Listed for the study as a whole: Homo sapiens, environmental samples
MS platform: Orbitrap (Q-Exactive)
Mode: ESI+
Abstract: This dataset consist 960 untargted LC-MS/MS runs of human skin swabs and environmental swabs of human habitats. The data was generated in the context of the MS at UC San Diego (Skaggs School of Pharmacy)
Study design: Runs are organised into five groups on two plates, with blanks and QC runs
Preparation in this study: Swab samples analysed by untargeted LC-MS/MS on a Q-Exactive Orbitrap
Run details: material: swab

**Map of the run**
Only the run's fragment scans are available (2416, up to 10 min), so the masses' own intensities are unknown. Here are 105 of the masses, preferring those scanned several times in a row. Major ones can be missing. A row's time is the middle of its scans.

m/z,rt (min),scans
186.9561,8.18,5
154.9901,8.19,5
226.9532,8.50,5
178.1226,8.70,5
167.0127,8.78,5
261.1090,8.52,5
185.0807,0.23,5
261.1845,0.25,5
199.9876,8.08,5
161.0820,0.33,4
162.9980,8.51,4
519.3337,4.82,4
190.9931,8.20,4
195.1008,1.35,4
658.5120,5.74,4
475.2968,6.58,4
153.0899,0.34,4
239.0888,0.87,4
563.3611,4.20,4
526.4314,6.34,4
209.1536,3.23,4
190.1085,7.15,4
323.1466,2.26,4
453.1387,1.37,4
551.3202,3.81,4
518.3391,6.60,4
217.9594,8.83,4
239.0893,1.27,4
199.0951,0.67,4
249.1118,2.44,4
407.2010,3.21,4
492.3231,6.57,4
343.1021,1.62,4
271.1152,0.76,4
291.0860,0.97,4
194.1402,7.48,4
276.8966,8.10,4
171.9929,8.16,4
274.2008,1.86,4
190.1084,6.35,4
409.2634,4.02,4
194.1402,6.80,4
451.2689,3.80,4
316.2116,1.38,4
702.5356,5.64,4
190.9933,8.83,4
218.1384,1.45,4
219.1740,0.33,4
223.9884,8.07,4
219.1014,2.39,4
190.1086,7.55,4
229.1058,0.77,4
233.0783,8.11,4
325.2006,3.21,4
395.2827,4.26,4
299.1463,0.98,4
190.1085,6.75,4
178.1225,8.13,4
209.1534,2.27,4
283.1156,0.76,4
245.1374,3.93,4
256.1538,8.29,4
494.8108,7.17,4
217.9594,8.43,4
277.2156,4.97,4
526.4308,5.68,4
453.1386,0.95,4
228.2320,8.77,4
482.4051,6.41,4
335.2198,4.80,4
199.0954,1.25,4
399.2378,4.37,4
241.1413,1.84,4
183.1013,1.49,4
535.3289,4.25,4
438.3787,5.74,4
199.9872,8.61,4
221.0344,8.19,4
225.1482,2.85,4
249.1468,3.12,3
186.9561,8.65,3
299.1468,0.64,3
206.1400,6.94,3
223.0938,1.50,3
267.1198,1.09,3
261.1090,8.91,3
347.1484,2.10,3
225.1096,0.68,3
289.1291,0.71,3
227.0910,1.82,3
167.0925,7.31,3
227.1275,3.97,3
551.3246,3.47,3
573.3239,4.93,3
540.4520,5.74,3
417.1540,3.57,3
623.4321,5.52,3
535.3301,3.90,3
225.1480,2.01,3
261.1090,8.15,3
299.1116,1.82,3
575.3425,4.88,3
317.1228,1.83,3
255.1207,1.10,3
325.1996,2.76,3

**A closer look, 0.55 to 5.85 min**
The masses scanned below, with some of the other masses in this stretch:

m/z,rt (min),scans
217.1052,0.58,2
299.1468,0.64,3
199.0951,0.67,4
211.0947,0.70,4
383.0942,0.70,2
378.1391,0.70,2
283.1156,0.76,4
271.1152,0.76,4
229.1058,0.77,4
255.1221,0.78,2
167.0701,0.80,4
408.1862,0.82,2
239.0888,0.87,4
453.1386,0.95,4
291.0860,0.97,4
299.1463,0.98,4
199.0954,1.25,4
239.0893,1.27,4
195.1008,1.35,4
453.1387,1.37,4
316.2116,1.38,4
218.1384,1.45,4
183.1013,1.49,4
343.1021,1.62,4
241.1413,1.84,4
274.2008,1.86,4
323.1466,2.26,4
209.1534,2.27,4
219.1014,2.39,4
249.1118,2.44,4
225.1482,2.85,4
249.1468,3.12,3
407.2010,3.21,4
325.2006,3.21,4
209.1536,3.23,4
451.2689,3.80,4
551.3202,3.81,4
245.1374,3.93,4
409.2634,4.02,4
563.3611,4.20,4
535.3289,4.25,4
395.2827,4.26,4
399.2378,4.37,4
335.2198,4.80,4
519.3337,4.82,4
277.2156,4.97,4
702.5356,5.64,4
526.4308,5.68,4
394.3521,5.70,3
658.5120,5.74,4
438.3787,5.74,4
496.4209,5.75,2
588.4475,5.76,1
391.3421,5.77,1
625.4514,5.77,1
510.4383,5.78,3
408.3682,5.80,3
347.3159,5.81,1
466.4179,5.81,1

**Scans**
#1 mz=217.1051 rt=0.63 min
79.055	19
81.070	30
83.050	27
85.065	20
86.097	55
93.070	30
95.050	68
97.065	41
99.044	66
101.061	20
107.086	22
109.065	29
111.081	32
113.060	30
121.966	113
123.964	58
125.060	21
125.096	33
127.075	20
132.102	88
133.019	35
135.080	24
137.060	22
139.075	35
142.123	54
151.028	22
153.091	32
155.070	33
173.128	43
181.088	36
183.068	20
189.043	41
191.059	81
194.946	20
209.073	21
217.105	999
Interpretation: Best ion formula, uncertain: C9H14N4NaO+. A better scan would help confirm this.

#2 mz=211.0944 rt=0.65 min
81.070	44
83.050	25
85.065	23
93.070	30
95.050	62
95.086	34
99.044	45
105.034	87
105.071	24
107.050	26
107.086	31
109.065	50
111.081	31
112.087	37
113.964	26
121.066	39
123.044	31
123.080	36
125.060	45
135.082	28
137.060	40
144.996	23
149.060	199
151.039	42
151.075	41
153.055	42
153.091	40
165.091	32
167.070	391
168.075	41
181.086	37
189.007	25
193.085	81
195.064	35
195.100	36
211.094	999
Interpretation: Best ion formula, uncertain: C9H16NaO4+. A better scan would help confirm this.

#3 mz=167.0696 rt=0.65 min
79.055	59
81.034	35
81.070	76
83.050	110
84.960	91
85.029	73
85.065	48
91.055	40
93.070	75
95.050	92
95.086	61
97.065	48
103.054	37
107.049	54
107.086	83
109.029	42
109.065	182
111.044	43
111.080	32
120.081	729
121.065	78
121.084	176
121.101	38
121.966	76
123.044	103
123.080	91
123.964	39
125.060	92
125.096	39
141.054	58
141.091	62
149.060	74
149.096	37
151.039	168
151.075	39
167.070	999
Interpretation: Precursor loses C2H2O to 125.060, CH2O2 to 121.065, C2H2O3 to 93.070, C3H2O3 to 81.070. Low-mass fragments fit 125.060 C7H9O2+, 123.044 C7H7O2+, 121.065 C8H9O+, 111.044 C6H7O2+, 109.065 C7H9O+, 109.029 C6H5O2+, 107.086 C8H11+, 107.049 C7H7O+, 103.054 C8H7+, 97.065 C6H9O+, 95.086 C7H11+, 95.050 C6H7O+, 93.070 C7H9+, 91.055 C7H7+, 85.065 C5H9O+, 85.029 C4H5O2+, 83.050 C5H7O+, 81.070 C6H9+, 79.055 C6H7+. No confident formula. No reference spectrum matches.

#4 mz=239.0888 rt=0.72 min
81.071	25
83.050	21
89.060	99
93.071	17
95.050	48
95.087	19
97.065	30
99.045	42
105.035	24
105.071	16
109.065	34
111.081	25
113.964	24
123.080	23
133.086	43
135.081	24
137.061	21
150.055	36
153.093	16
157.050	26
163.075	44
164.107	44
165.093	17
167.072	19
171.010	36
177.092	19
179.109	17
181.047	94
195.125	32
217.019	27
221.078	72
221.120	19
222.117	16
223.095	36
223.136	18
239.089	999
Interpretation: Ion C10H16NaO5+, likely [M+Na]+ of C10H16O5; structure open.

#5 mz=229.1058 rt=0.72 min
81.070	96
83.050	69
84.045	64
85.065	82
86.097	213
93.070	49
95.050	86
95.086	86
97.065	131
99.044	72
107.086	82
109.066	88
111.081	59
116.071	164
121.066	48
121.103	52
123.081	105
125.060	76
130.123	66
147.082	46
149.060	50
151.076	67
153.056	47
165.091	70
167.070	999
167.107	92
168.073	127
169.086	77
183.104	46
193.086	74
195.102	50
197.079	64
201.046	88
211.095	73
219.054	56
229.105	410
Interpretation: Low-mass fragments fit 125.060 C7H9O2+, 111.081 C7H11O+, 107.086 C8H11+, 99.044 C5H7O2+, 97.065 C6H9O+, 95.086 C7H11+, 95.050 C6H7O+, 86.097 C5H12N+, 85.065 C5H9O+, 84.045 C4H6NO+, 83.050 C5H7O+, 81.070 C6H9+. Often a marker: 86.097 (leucine or isoleucine immonium); isomers are possible. No confident formula. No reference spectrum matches.

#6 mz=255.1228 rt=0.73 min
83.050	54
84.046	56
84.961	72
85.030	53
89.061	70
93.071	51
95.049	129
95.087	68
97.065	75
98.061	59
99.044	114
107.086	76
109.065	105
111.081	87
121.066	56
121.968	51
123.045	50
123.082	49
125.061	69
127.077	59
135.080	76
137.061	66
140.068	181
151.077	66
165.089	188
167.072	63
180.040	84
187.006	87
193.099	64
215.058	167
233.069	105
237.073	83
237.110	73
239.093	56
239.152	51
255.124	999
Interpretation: Best ion formula, uncertain: C13H19O5+. This spectrum alone may not be enough to confirm it.

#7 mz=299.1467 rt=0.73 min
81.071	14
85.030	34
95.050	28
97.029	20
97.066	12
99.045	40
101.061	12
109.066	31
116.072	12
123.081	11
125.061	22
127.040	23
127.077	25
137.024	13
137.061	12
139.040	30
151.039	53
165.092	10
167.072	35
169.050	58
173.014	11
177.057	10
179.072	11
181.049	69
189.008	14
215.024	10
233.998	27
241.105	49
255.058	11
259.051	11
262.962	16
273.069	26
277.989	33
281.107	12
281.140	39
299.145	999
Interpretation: Best ion formula, uncertain: C13H24NaO6+. A better scan would help confirm this.

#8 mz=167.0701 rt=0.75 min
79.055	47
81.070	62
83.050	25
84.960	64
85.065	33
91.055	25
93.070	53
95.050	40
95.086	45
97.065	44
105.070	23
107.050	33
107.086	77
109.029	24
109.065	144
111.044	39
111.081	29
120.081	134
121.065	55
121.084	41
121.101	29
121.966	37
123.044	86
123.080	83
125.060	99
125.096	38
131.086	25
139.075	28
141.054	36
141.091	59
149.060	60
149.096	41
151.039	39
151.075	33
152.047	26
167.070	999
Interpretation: Precursor loses H2O to 149.060, C2H2O to 125.060, CH2O2 to 121.065, C3H2O3 to 81.070. Low-mass fragments fit 141.054 C7H9O3+, 125.060 C7H9O2+, 123.044 C7H7O2+, 121.065 C8H9O+, 111.081 C7H11O+, 111.044 C6H7O2+, 109.065 C7H9O+, 109.029 C6H5O2+, 107.086 C8H11+, 107.050 C7H7O+, 105.070 C8H9+, 97.065 C6H9O+, 95.086 C7H11+, 95.050 C6H7O+, 93.070 C7H9+, 91.055 C7H7+, 85.065 C5H9O+, 83.050 C5H7O+, 81.070 C6H9+, 79.055 C6H7+. Often a marker: 91.055 (benzyl or tropylium); isomers are possible. No confident formula. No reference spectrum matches.

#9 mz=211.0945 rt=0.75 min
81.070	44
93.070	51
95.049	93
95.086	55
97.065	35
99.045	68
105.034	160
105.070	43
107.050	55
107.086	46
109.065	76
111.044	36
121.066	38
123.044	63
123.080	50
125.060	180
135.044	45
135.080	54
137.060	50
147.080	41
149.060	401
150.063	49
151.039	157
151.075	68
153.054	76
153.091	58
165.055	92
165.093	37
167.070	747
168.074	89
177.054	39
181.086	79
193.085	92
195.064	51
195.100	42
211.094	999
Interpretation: Best ion formula, uncertain: C9H16NaO4+. A better scan would help confirm this.

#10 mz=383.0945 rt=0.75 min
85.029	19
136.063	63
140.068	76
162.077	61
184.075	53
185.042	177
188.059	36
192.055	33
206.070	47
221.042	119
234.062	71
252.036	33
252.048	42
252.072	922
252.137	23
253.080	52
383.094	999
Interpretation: Best ion formula, uncertain: C15H20NaO10+.

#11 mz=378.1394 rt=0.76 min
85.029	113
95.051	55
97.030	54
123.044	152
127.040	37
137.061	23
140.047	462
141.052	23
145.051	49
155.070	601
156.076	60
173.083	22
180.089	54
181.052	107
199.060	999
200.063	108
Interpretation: Glucosyringic acid, COc1cc(C(=O)O)cc(OC)c1OC1OC(CO)C(O)C(O)C1O or a close isomer (C15H20O10, [M+NH4]+).
Structure candidates for C15H20O10 [M+NH4]+, most likely first:
- Glucosyringic acid, COc1cc(C(=O)O)cc(OC)c1OC1OC(CO)C(O)C(O)C1O: 40%
- Benzoic acid + 1O, 2MeO, O-Hex, COc1cc(C(=O)OC2OC(CO)C(O)C(O)C2O)cc(OC)c1O: 12%
- none of these: 48%
Fragment ions:
- 85.029 C4H5O2+
- 123.044 C7H7O2+
- 140.047 C7H8O3+•
- 155.070 C8H11O3+
- 181.052 C12H7NO+•
- 199.060 C9H11O5+ (loss of C6H13NO5)

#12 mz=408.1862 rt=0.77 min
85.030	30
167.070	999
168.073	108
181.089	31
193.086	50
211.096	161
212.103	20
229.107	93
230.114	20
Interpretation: Tentatively COc1cc(CC(O)CO)cc(OC)c1OC1OC(CO)C(O)C(O)C1O or a related isomer (C17H26O10, [M+NH4]+).
Fragment ions:
- 167.070 C9H11O3+
- 193.086 C11H13O3+
- 211.096 C11H15O4+ (loss of C6H15NO6)
- 229.107 C11H17O5+ (loss of C6H13NO5)

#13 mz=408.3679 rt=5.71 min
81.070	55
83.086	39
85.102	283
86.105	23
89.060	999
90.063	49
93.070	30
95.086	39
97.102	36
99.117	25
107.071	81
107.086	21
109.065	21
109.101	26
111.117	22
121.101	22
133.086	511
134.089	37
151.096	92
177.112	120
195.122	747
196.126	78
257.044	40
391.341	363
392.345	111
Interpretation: Tentatively 2-[2-[2-(2-tetradecoxyethoxy)ethoxy]ethoxy]ethanol, CCCCCCCCCCCCCCOCCOCCOCCOCCO or a related isomer (C22H46O5, [M+NH4]+). Likely class: Organooxygen compounds.
Fragment ions:
- 81.070 C6H9+
- 85.102 C6H13+
- 107.071 C4H11O3+
- 151.096 C6H15O4+
- 195.122 C8H19O5+
- 391.341 C22H47O5+ (loss of NH3)

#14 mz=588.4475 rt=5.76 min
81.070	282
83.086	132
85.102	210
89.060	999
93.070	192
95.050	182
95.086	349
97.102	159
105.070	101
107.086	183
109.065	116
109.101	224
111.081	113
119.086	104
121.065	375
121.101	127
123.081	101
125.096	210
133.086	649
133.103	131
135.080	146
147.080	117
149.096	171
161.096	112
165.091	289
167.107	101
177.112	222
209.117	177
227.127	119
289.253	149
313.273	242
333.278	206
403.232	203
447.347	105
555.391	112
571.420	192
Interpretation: Best ion formula, uncertain: C32H62NO8+.
Structure candidates for C32H58O8 [M+NH4]+, most likely first:
- CCCCCCCCCCCCc1ccc(OCCOCCOCCOCCOCCOCCOCCO)cc1: 40%
- none of these: 60%
Fragment ions:
- 81.070 C6H9+
- 83.086 C6H11+
- 85.102 C6H13+
- 93.070 C7H9+
- 95.050 C6H7O+
- 95.086 C7H11+
- 97.102 C7H13+
- 105.070 C8H9+
- 107.086 C8H11+
- 109.065 C7H9O+
- 109.101 C8H13+
- 111.081 C7H11O+
- 119.086 C9H11+
- 121.065 C8H9O+
- 147.080 C10H11O+
- 161.096 C11H13O+
- 165.091 C10H13O2+
- 167.107 C10H15O2+
- 209.117 C12H17O3+
- 227.127 C12H19O4+
- 289.253 C20H33O+
- 313.273 C19H37O3+
- 403.232 C20H35O8+ (loss of C12H27N)
- 571.420 C32H59O8+ (loss of NH3)

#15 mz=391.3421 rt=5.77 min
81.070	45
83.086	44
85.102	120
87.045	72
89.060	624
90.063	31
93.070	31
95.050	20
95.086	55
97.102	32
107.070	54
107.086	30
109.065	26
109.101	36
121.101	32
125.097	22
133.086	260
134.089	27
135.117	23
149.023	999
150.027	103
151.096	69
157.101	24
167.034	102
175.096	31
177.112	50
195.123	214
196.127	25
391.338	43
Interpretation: Elutes with scan 13, and together they fit one molecule, C22H46O5, as [M+NH4]+ there and [M+H]+ here. The ion is then C22H47O5+.
Fragment ions:
- 81.070 C6H9+
- 83.086 C6H11+
- 85.102 C6H13+
- 87.045 C4H7O2+
- 95.086 C7H11+
- 107.070 C4H11O3+
- 151.096 C6H15O4+
- 195.123 C8H19O5+ (loss of C14H28)
- 391.338 C22H47O5+ precursor

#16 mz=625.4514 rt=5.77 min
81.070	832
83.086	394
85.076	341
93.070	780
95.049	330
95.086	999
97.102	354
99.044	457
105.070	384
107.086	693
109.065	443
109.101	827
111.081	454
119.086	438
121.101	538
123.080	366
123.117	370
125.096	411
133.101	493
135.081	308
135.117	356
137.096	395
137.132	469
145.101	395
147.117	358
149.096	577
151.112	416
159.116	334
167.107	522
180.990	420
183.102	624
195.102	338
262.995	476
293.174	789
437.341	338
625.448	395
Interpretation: Low-mass fragments fit 159.116 C12H15+, 147.117 C11H15+, 145.101 C11H13+, 137.132 C10H17+, 137.096 C9H13O+, 135.117 C10H15+, 123.117 C9H15+, 119.086 C9H11+, 111.081 C7H11O+, 109.101 C8H13+, 109.065 C7H9O+, 107.086 C8H11+, 105.070 C8H9+, 99.044 C5H7O2+, 97.102 C7H13+, 95.086 C7H11+, 95.049 C6H7O+, 93.070 C7H9+, 85.076 C4H9N2+, 83.086 C6H11+, 81.070 C6H9+. Tentative formulas, best first: C33H61N4O7+ 0.12. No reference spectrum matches.

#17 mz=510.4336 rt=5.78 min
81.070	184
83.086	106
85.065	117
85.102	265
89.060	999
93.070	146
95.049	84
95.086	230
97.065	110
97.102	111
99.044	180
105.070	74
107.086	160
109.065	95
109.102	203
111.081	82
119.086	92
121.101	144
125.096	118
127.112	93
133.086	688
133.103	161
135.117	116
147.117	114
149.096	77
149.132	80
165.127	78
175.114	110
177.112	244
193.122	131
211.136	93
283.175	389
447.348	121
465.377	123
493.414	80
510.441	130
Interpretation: Ion C27H60NO7+, likely [M+NH4]+ of C27H56O7; structure open. A better scan would help confirm this.
Structure candidates for C27H56O7 [M+NH4]+, most likely first:
- CCCCCCCCCCCCCCCOCCOCCOCCOCCOCCOCCO: 36%
- none of these: 64%
Fragment ions:
- 81.070 C6H9+
- 83.086 C6H11+
- 85.065 C5H9O+
- 85.102 C6H13+
- 93.070 C7H9+
- 95.049 C6H7O+
- 95.086 C7H11+
- 97.065 C6H9O+
- 97.102 C7H13+
- 99.044 C5H7O2+
- 105.070 C8H9+
- 107.086 C8H11+
- 109.065 C7H9O+
- 109.102 C8H13+
- 111.081 C7H11O+
- 119.086 C9H11+
- 127.112 C8H15O+
- 135.117 C10H15+
- 147.117 C11H15+
- 149.132 C11H17+
- 165.127 C11H17O+
- 193.122 C12H17O2+
- 283.175 C12H27O7+
- 465.377 C25H53O7+ (loss of C2H7N)
- 510.441 C27H60NO7+ precursor

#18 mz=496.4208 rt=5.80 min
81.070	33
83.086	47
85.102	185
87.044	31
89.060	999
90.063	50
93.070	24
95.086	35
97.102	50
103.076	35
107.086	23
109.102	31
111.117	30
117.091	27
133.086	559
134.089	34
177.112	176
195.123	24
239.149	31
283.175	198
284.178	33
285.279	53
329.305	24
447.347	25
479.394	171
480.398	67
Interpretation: Tentatively 3,6,9,12,15,18-Hexaoxadotriacontan-1-ol, CCCCCCCCCCCCCCOCCOCCOCCOCCOCCOCCO or a related isomer (C26H54O7, [M+NH4]+). Likely class: Organooxygen compounds.
Fragment ions:
- 83.086 C6H11+
- 85.102 C6H13+
- 97.102 C7H13+
- 283.175 C12H27O7+
- 479.394 C26H55O7+ (loss of NH3)

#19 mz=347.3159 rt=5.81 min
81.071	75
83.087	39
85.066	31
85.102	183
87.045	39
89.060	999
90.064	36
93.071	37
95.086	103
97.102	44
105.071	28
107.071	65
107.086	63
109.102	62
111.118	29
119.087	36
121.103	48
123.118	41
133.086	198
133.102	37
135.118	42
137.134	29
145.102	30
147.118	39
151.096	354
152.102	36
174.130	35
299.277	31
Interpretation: Tentatively 2-[2-(2-tetradecoxyethoxy)ethoxy]ethanol, CCCCCCCCCCCCCCOCCOCCOCCO or a related isomer (C20H42O4, [M+H]+). Likely class: Organooxygen compounds.
Fragment ions:
- 81.071 C6H9+
- 85.102 C6H13+
- 95.086 C7H11+
- 107.071 C4H11O3+
- 107.086 C8H11+
- 109.102 C8H13+
- 151.096 C6H15O4+ (loss of C14H28)

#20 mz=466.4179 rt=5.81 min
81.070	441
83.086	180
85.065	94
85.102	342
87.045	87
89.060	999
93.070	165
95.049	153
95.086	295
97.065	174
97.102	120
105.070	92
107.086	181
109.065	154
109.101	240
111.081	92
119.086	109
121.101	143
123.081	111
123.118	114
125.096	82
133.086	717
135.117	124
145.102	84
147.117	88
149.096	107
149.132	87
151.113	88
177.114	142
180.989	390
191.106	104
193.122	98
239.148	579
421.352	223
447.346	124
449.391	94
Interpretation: Low-mass fragments fit 149.132 C11H17+, 147.117 C11H15+, 135.117 C10H15+, 119.086 C9H11+, 111.081 C7H11O+, 109.101 C8H13+, 109.065 C7H9O+, 107.086 C8H11+, 105.070 C8H9+, 97.102 C7H13+, 97.065 C6H9O+, 95.086 C7H11+, 95.049 C6H7O+, 93.070 C7H9+, 89.060 C4H9O2+, 87.045 C4H7O2+, 85.102 C6H13+, 85.065 C5H9O+, 83.086 C6H11+, 81.070 C6H9+. Often a marker: 89.060 (polyethylene glycol unit); isomers are possible. No confident formula. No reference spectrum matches.

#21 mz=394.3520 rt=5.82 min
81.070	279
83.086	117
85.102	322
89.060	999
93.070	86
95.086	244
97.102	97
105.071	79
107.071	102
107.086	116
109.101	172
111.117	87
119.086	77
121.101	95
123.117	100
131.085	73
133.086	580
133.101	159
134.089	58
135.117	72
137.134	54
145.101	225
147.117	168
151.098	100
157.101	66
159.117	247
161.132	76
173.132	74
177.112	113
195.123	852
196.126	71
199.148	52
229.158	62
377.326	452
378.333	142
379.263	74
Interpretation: Best ion formula, uncertain: C21H48NO5+.
Structure candidates for C21H44O5 [M+NH4]+, most likely first:
- 2-[2-[2-(2-tridecoxyethoxy)ethoxy]ethoxy]ethanol, CCCCCCCCCCCCCOCCOCCOCCOCCO: 28%
- none of these: 72%
Fragment ions:
- 81.070 C6H9+
- 83.086 C6H11+
- 85.102 C6H13+
- 93.070 C7H9+
- 95.086 C7H11+
- 97.102 C7H13+
- 107.071 C4H11O3+
- 107.086 C8H11+
- 109.101 C8H13+
- 111.117 C8H15+
- 119.086 C9H11+
- 123.117 C9H15+
- 131.085 C10H11+
- 135.117 C10H15+
- 145.101 C11H13+
- 147.117 C11H15+
- 159.117 C12H15+
- 161.132 C12H17+
- 173.132 C13H17+
- 195.123 C8H19O5+ (loss of C13H29N)
- 377.326 C21H45O5+ (loss of NH3)

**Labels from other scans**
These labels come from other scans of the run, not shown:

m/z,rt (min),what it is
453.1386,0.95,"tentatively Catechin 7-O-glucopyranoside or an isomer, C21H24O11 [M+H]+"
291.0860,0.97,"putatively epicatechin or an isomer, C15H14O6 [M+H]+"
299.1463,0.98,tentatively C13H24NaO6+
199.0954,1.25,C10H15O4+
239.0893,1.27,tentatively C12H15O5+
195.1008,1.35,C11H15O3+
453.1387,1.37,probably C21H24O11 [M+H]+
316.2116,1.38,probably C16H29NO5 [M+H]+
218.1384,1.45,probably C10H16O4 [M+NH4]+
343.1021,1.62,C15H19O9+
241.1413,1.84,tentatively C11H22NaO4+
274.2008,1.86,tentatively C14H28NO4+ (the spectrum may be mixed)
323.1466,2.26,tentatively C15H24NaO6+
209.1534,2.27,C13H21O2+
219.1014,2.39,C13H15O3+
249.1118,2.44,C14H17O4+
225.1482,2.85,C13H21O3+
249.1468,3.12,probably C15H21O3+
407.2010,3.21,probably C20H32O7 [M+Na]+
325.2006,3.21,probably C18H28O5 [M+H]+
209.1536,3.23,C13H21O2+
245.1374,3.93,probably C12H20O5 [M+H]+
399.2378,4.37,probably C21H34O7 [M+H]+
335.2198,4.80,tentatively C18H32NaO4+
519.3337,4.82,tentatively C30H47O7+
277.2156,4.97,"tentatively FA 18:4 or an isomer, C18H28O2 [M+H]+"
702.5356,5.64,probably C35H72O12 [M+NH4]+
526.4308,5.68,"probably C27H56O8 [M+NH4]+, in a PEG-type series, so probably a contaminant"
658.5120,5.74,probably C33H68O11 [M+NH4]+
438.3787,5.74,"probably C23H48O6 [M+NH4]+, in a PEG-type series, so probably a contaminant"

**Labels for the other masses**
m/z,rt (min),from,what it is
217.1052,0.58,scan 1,tentatively C9H14N4NaO+
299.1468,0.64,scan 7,tentatively C13H24NaO6+
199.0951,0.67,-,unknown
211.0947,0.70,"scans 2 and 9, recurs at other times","tentatively C9H16NaO4+ (perhaps background, or a peak's tail)"
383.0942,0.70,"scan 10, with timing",probably [M+Na]+ of the molecule that gives 378.1391 (Glucosyringic acid or an isomer)
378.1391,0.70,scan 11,"Glucosyringic acid or an isomer, C15H20O10 [M+NH4]+"
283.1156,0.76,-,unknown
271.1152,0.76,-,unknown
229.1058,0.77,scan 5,unknown
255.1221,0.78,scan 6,tentatively C13H19O5+
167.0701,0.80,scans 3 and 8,unknown
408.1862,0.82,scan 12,"tentatively COc1cc(CC(O)CO)cc(OC)c1OC1OC(CO)C(O)C(O)C1O or an isomer, C17H26O10 [M+NH4]+"
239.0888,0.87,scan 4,probably C10H16O5 [M+Na]+
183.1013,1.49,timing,probably [M+H-H2O]+ of the molecule that gives 218.1384 (C10H16O4)
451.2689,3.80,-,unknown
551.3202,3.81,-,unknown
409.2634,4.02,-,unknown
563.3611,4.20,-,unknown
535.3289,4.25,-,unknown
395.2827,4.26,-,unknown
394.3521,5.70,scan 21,"tentatively C21H48NO5+, in a PEG-type series, so probably a contaminant"
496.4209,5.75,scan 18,"tentatively 3,6,9,12,15,18-Hexaoxadotriacontan-1-ol or an isomer, C26H54O7 [M+NH4]+, usually a lab contaminant"
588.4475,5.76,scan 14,tentatively C32H62NO8+
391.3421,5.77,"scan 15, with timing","probably [M+H]+ of the molecule that gives 408.3682 (C22H46O5), usually a lab contaminant"
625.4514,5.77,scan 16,unknown
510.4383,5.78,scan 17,probably C27H56O7 [M+NH4]+
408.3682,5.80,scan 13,"tentatively 2-[2-[2-(2-tetradecoxyethoxy)ethoxy]ethoxy]ethanol or an isomer, C22H46O5 [M+NH4]+, usually a lab contaminant"
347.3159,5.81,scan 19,"tentatively 2-[2-(2-tetradecoxyethoxy)ethoxy]ethanol or an isomer, C20H42O4 [M+H]+, usually a lab contaminant"
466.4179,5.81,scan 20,unknown

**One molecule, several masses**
- At 0.70 min, 2 masses probably come from one molecule, Glucosyringic acid or an isomer (C15H20O10): 378.1391 [M+NH4]+ and 383.0942 [M+Na]+.
- At 1.45 min, 2 masses probably come from one molecule, C10H16O4: 218.1384 [M+NH4]+ and 183.1013 [M+H-H2O]+.
- At 5.80 min, 2 masses probably come from one molecule, tentatively 2-[2-[2-(2-tetradecoxyethoxy)ethoxy]ethoxy]ethanol or an isomer (C22H46O5), usually a lab contaminant: 408.3682 [M+NH4]+ and 391.3421 [M+H]+.